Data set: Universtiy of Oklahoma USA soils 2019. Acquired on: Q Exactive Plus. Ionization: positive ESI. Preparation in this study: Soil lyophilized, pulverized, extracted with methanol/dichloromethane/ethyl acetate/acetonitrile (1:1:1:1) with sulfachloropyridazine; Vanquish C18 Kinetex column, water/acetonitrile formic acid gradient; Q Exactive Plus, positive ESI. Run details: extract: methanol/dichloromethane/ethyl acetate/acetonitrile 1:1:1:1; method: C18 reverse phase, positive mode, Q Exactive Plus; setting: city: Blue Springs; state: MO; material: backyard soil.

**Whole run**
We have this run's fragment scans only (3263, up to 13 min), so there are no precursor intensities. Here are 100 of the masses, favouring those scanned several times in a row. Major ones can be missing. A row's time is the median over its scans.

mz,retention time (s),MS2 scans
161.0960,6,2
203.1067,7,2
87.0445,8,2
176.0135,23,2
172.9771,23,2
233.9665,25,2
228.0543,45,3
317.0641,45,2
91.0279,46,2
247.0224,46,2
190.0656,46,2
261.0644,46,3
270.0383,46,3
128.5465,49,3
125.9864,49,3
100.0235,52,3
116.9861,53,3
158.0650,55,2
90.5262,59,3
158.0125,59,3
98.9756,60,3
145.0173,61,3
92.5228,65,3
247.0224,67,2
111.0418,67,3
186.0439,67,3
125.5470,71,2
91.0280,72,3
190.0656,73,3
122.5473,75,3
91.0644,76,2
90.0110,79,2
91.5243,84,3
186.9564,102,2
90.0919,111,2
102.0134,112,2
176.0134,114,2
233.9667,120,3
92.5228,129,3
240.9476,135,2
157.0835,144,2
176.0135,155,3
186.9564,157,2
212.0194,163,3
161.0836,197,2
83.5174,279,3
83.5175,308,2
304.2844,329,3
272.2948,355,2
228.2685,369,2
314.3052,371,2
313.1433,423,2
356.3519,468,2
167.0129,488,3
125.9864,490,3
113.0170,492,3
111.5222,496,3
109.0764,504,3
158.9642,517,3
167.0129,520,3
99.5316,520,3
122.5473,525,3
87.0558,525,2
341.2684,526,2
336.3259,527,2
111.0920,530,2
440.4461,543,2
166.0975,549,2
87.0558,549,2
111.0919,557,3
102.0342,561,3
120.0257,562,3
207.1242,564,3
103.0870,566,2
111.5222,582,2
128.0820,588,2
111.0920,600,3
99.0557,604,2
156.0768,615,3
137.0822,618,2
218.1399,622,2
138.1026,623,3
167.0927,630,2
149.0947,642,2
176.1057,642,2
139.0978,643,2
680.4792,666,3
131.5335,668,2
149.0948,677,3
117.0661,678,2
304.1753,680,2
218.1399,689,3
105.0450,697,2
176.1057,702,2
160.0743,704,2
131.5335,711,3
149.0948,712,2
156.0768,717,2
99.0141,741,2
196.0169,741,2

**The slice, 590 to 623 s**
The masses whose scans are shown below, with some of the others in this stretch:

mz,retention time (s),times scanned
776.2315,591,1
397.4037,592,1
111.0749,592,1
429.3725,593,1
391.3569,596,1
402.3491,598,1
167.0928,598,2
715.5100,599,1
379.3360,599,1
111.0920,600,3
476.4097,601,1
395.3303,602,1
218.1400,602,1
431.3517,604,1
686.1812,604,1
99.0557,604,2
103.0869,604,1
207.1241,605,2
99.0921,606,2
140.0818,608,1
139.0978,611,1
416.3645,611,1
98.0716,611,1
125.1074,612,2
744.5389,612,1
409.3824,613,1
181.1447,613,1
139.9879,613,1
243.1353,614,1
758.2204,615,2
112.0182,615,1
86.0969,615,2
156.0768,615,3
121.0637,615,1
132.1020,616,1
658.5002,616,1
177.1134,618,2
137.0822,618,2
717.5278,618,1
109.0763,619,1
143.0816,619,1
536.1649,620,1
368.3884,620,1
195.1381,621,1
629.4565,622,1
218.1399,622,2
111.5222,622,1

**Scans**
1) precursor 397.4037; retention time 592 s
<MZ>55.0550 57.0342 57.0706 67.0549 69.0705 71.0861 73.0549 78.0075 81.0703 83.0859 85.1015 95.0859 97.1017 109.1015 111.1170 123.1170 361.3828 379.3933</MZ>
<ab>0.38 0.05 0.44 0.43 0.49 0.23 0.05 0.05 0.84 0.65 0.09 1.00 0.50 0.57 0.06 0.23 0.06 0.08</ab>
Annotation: Composition C26H53O2+; not identified further. Class: Fatty Acyls.
Peaks: 55.0550 C4H7+; 57.0342 C3H5O+; 57.0706 C4H9+; 67.0549 C5H7+; 69.0705 C5H9+; 71.0861 C5H11+; 81.0703 C6H9+; 83.0859 C6H11+; 85.1015 C6H13+; 95.0859 C7H11+; 97.1017 C7H13+; 109.1015 C8H13+; 111.1170 C8H15+; 123.1170 C9H15+; 361.3828 C26H49+ loss of 2 H2O; 379.3933 C26H51O+ loss of H2O

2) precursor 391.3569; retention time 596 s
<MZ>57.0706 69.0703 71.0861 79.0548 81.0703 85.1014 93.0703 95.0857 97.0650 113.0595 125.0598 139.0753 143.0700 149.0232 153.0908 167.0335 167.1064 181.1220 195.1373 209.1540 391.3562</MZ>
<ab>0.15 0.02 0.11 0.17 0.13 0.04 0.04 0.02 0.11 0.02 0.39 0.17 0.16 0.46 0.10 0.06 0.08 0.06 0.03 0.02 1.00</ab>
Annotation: Best ion formula, uncertain: C26H47O2+.
Peaks: 57.0706 C4H9+; 69.0703 C5H9+; 71.0861 C5H11+; 79.0548 C6H7+; 81.0703 C6H9+; 85.1014 C6H13+; 93.0703 C7H9+; 97.0650 C6H9O+; 125.0598 C7H9O2+; 139.0753 C8H11O2+; 153.0908 C9H13O2+; 167.1064 C10H15O2+; 181.1220 C11H17O2+; 195.1373 C12H19O2+; 391.3562 C26H47O2+ precursor

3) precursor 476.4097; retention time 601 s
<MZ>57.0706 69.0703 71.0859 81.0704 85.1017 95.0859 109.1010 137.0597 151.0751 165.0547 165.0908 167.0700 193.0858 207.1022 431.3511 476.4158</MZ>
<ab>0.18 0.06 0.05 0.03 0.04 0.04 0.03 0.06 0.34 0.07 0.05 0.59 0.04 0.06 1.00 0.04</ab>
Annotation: Best formula C30H53NO3 as [M+H]+; not identified further.
Peaks: 57.0706 C4H9+; 69.0703 C5H9+; 71.0859 C5H11+; 85.1017 C6H13+; 137.0597 C8H9O2+; 151.0751 C9H11O2+; 165.0547 C9H9O3+; 165.0908 C10H13O2+; 167.0700 C9H11O3+; 207.1022 C12H15O3+; 431.3511 C28H47O3+ loss of C2H7N; 476.4158 C30H54NO3+ precursor

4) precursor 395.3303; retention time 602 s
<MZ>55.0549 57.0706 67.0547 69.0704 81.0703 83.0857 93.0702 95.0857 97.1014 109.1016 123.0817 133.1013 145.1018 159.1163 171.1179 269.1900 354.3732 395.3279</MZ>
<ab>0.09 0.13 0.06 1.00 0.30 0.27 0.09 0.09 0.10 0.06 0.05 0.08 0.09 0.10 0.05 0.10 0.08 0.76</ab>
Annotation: Ranked ion formulas (unconfirmed): C28H43O+, score 0.89. Assuming C28H43O+: fragments: 269.1900 C19H25O+, 171.1179 C13H15+, 159.1163 C12H15+, 145.1018 C11H13+, 133.1013 C10H13+, 109.1016 C8H13+, 97.1014 C7H13+, 95.0857 C7H11+, 93.0702 C7H9+, 83.0857 C6H11+, 81.0703 C6H9+, 69.0704 C5H9+, 67.0547 C5H7+, 57.0706 C4H9+, 55.0549 C4H7+.

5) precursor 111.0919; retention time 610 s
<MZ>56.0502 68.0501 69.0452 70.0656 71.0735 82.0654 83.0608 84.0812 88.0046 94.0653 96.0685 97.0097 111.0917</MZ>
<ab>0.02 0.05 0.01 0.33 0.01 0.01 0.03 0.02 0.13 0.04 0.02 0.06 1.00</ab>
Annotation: Composition C6H11N2+; not identified further.
Peaks: 56.0502 C3H6N+ loss of C3H5N; 68.0501 C4H6N+ loss of C2H5N; 69.0452 C3H5N2+ loss of C3H6; 70.0656 C4H8N+ loss of C2H3N; 83.0608 C4H7N2+ loss of C2H4; 84.0812 C5H10N+ loss of HCN; 94.0653 C6H8N+ loss of NH3; 111.0917 C6H11N2+ precursor

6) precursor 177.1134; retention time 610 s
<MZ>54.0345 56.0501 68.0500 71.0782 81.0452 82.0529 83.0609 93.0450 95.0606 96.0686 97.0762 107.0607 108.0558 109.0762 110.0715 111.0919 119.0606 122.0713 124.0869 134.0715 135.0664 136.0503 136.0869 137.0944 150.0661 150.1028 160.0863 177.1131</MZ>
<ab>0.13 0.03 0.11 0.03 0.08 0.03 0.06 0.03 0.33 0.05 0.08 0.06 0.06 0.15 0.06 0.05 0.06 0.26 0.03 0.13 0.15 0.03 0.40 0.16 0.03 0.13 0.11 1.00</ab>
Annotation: Composition C9H13N4+; not identified further.
Peaks: 54.0345 C3H4N+; 56.0501 C3H6N+; 68.0500 C4H6N+; 81.0452 C4H5N2+ loss of C5H8N2; 83.0609 C4H7N2+ loss of C5H6N2; 93.0450 C5H5N2+ loss of C4H8N2; 95.0606 C5H7N2+ loss of C4H6N2; 97.0762 C5H9N2+ loss of C4H4N2; 107.0607 C6H7N2+ loss of C3H6N2; 108.0558 C5H6N3+ loss of C4H7N; 109.0762 C6H9N2+ loss of C3H4N2; 110.0715 C5H8N3+ loss of C4H5N; 111.0919 C6H11N2+ loss of C3H2N2; 119.0606 C7H7N2+ loss of C2H6N2; 122.0713 C6H8N3+ loss of C3H5N; 124.0869 C6H10N3+ loss of C3H3N; 134.0715 C7H8N3+ loss of C2H5N; 135.0664 C6H7N4+ loss of C3H6; 136.0869 C7H10N3+ loss of C2H3N; 137.0944 C7H11N3+•; 150.1028 C8H12N3+ loss of HCN; 160.0863 C9H10N3+ loss of NH3; 177.1131 C9H13N4+ precursor

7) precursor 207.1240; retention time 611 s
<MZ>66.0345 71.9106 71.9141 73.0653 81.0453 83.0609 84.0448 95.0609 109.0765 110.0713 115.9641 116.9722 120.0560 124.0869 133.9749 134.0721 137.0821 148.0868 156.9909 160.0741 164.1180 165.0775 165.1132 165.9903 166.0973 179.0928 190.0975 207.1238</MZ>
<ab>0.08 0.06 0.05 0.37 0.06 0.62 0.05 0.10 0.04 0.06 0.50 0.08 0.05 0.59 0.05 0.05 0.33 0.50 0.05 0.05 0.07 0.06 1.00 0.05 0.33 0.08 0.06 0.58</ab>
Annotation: Best ion formula, uncertain: C10H15N4O+.
Peaks: 66.0345 C4H4N+; 73.0653 C4H9O+; 81.0453 C4H5N2+; 83.0609 C4H7N2+; 84.0448 C4H6NO+; 95.0609 C5H7N2+; 109.0765 C6H9N2+ loss of C4H6N2O; 110.0713 C5H8N3+ loss of C5H7NO; 120.0560 C6H6N3+ loss of C4H9NO; 124.0869 C6H10N3+ loss of C4H5NO; 134.0721 C7H8N3+ loss of C3H7NO; 137.0821 C6H9N4+ loss of C4H6O; 148.0868 C8H10N3+ loss of C2H5NO; 164.1180 C9H14N3+ loss of HNCO; 165.0775 C7H9N4O+ loss of C3H6; 165.1132 C8H13N4+ loss of C2H2O; 166.0973 C8H12N3O+ loss of C2H3N; 179.0928 C8H11N4O+ loss of C2H4; 190.0975 C10H12N3O+ loss of NH3; 207.1238 C10H15N4O+ precursor

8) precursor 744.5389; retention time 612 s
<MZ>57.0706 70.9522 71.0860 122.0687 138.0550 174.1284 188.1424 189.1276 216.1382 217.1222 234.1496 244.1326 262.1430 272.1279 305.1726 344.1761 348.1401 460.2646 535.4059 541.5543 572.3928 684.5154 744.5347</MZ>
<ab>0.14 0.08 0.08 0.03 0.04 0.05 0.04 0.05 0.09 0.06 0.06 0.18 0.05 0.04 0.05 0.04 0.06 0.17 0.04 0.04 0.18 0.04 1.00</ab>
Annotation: Small ions: 174.1284 C12H16N+, 138.0550 C7H8NO2+, 71.0860 C5H11+, 57.0706 C4H9+.

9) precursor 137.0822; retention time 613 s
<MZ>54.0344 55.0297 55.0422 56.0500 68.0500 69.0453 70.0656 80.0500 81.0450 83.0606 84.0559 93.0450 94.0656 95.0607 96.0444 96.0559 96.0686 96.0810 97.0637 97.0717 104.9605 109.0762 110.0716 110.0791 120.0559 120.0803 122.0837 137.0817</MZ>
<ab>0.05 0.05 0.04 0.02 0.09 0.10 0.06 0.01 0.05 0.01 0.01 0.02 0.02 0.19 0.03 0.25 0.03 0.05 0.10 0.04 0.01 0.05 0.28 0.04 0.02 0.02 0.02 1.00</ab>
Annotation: Composition C6H9N4+; not identified further.
Peaks: 54.0344 C3H4N+ loss of C3H5N3; 55.0297 C2H3N2+ loss of C4H6N2; 56.0500 C3H6N+ loss of C3H3N3; 68.0500 C4H6N+ loss of C2H3N3; 69.0453 C3H5N2+ loss of C3H4N2; 70.0656 C4H8N+ loss of C2HN3; 81.0450 C4H5N2+ loss of C2H4N2; 83.0606 C4H7N2+ loss of C2H2N2; 84.0559 C3H6N3+ loss of C3H3N; 93.0450 C5H5N2+ loss of CH4N2; 95.0607 C5H7N2+ loss of CH2N2; 96.0559 C4H6N3+ loss of C2H3N; 110.0716 C5H8N3+ loss of HCN; 120.0559 C6H6N3+ loss of NH3; 137.0817 C6H9N4+ precursor

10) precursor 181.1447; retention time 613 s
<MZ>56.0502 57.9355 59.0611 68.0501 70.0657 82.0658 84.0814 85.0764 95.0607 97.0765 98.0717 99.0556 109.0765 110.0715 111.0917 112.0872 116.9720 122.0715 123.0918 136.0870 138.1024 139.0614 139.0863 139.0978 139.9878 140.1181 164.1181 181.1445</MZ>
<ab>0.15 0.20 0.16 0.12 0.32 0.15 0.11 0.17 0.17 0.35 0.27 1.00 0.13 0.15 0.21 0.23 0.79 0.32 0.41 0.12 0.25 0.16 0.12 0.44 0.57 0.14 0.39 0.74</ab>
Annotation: Best ion formula, uncertain: C9H17N4+.
Peaks: 56.0502 C3H6N+; 59.0611 C2H7N2+; 68.0501 C4H6N+; 70.0657 C4H8N+; 82.0658 C5H8N+ loss of C4H9N3; 84.0814 C5H10N+ loss of C4H7N3; 85.0764 C4H9N2+ loss of C5H8N2; 95.0607 C5H7N2+ loss of C4H10N2; 97.0765 C5H9N2+ loss of C4H8N2; 98.0717 C4H8N3+ loss of C5H9N; 109.0765 C6H9N2+ loss of C3H8N2; 110.0715 C5H8N3+ loss of C4H9N; 111.0917 C6H11N2+ loss of C3H6N2; 112.0872 C5H10N3+ loss of C4H7N; 122.0715 C6H8N3+ loss of C3H9N; 123.0918 C7H11N2+ loss of C2H6N2; 136.0870 C7H10N3+ loss of C2H7N; 138.1024 C7H12N3+ loss of C2H5N; 139.0978 C6H11N4+ loss of C3H6; 140.1181 C7H14N3+ loss of C2H3N; 164.1181 C9H14N3+ loss of NH3; 181.1445 C9H17N4+ precursor

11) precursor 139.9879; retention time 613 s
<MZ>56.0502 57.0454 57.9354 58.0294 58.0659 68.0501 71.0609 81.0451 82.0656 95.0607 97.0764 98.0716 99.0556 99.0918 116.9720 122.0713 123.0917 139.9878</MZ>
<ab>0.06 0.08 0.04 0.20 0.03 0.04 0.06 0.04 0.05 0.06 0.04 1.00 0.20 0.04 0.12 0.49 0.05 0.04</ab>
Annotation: Unassigned.

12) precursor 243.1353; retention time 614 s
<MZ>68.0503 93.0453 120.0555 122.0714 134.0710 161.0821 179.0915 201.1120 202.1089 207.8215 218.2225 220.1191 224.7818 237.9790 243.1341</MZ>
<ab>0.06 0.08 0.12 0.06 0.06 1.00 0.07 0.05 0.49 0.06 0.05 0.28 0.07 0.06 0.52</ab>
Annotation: Ranked ion formulas (unconfirmed): C12H15N6+, score 0.75. Assuming C12H15N6+: assigned ions: 202.1089 C10H12N5+, 161.0821 C8H9N4+, 134.0710 C7H8N3+, 122.0714 C6H8N3+, 120.0555 C6H6N3+, 93.0453 C5H5N2+, 68.0503 C4H6N+.

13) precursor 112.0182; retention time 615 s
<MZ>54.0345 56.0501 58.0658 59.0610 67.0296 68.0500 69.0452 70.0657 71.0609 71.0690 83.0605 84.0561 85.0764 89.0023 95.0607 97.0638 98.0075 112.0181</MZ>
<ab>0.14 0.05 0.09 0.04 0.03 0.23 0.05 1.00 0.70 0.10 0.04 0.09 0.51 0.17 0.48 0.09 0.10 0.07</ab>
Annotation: Not annotated.

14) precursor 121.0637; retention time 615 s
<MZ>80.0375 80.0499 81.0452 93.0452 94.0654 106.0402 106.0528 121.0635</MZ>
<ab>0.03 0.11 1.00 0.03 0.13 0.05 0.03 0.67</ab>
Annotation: Small ions: 81.0452 C4H5N2+, 80.0499 C5H6N+.

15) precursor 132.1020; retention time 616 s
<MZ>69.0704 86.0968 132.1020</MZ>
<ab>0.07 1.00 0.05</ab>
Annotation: Tentatively Leucine, CC(C)CC(N)C(=O)O or a related isomer (C6H13NO2, [M+H]+). Class: Carboxylic acids and derivatives.
Peaks: 69.0704 C5H9+ loss of CH5NO2; 86.0968 C5H12N+ loss of CH2O2; 132.1020 C6H14NO2+ precursor

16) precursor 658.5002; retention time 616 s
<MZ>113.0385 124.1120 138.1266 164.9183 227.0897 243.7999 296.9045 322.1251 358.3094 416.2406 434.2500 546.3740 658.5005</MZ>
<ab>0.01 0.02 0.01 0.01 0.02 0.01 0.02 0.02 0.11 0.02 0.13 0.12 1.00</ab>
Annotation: Small ions: 124.1120 C8H14N+, 113.0385 C9H5+.

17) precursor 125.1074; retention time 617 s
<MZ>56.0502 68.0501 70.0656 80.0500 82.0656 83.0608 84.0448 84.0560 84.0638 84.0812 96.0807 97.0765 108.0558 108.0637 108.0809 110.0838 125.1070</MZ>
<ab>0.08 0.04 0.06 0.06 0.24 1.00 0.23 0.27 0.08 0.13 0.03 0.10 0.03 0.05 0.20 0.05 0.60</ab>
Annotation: Composition C7H13N2+; not identified further.
Peaks: 56.0502 C3H6N+ loss of C4H7N; 68.0501 C4H6N+ loss of C3H7N; 70.0656 C4H8N+ loss of C3H5N; 80.0500 C5H6N+ loss of C2H7N; 82.0656 C5H8N+ loss of C2H5N; 83.0608 C4H7N2+ loss of C3H6; 84.0812 C5H10N+ loss of C2H3N; 97.0765 C5H9N2+ loss of C2H4; 108.0809 C7H10N+ loss of NH3; 125.1070 C7H13N2+ precursor

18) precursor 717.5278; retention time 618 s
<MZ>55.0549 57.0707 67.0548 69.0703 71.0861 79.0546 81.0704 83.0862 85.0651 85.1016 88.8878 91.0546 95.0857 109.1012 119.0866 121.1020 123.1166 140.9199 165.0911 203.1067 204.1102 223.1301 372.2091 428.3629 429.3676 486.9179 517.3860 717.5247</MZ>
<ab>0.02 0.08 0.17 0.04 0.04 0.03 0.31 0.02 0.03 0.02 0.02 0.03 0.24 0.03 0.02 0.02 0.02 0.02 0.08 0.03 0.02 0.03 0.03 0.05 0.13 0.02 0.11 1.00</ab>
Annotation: Best ion formula, uncertain: C41H74NaO8+.
Peaks: 55.0549 C4H7+; 57.0707 C4H9+; 67.0548 C5H7+; 69.0703 C5H9+; 71.0861 C5H11+; 79.0546 C6H7+; 81.0704 C6H9+; 83.0862 C6H11+; 85.0651 C5H9O+; 85.1016 C6H13+; 91.0546 C7H7+; 95.0857 C7H11+; 109.1012 C8H13+; 119.0866 C9H11+; 121.1020 C9H13+; 123.1166 C9H15+; 165.0911 C10H13O2+; 203.1067 C13H15O2+; 223.1301 C11H20NaO3+; 517.3860 C30H54NaO5+; 717.5247 C41H74NaO8+ precursor

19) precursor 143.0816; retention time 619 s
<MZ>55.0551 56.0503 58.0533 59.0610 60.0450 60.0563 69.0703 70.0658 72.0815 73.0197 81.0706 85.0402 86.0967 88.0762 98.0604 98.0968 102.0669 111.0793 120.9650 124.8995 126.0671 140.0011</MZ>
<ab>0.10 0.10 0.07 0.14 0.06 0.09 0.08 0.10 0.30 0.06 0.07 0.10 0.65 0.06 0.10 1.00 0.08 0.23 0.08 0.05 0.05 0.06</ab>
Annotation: Composition C6H11N2O2+; not identified further. Much of the strong signal is not assigned to this ion.

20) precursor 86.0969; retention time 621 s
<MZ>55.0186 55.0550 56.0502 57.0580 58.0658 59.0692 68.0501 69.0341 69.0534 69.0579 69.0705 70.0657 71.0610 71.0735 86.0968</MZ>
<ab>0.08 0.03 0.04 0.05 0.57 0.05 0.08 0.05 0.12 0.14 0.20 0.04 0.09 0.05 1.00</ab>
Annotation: Ion C5H12N+, likely [M+H]+ of C5H11N; structure open. Class: Organonitrogen compounds.
Candidates for C5H11N [M+H]+, with the chance of each: pentan-3-imine, CCC(=N)CC (0.06); pentan-2-imine, CCCC(C)=N (0.04); none of these (0.90)
Peaks: 55.0550 C4H7+ loss of CH5N; 56.0502 C3H6N+ loss of C2H6; 58.0658 C3H8N+ loss of C2H4; 69.0705 C5H9+ loss of NH3; 70.0657 C4H8N+ loss of CH4; 86.0968 C5H12N+ precursor

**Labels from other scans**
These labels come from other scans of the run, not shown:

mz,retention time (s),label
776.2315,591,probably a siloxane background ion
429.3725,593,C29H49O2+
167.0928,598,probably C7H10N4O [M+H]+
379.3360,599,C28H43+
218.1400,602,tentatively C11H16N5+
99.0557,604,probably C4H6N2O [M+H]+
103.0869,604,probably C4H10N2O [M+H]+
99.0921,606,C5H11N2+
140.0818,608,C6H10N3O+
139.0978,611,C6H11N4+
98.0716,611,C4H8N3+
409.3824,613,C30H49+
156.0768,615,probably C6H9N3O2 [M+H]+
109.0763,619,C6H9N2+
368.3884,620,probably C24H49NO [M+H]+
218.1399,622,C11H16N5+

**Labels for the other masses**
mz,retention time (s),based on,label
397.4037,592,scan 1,C26H53O2+
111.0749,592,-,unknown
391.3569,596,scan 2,tentatively C26H47O2+
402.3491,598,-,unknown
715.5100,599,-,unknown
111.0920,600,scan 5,C6H11N2+
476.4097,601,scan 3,probably C30H53NO3 [M+H]+
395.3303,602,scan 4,unknown
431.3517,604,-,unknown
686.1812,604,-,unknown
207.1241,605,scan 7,tentatively C10H15N4O+
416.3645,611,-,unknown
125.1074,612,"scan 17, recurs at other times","C7H13N2+ (perhaps background, or a peak's tail)"
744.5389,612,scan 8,unknown
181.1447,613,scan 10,tentatively C9H17N4+
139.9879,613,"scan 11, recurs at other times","unknown (perhaps background, or a peak's tail)"
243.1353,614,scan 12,unknown
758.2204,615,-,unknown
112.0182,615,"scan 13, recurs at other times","unknown (perhaps background, or a peak's tail)"
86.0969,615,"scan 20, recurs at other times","probably C5H11N [M+H]+ (perhaps background, or a peak's tail)"
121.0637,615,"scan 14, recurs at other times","unknown (perhaps background, or a peak's tail)"
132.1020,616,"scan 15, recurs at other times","tentatively Leucine or an isomer, C6H13NO2 [M+H]+ (perhaps background, or a peak's tail)"
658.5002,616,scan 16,unknown
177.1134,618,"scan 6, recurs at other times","C9H13N4+ (perhaps background, or a peak's tail)"
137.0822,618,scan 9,C6H9N4+
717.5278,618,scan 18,tentatively C41H74NaO8+
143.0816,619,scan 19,probably C6H11N2O2+ (the spectrum may be mixed)
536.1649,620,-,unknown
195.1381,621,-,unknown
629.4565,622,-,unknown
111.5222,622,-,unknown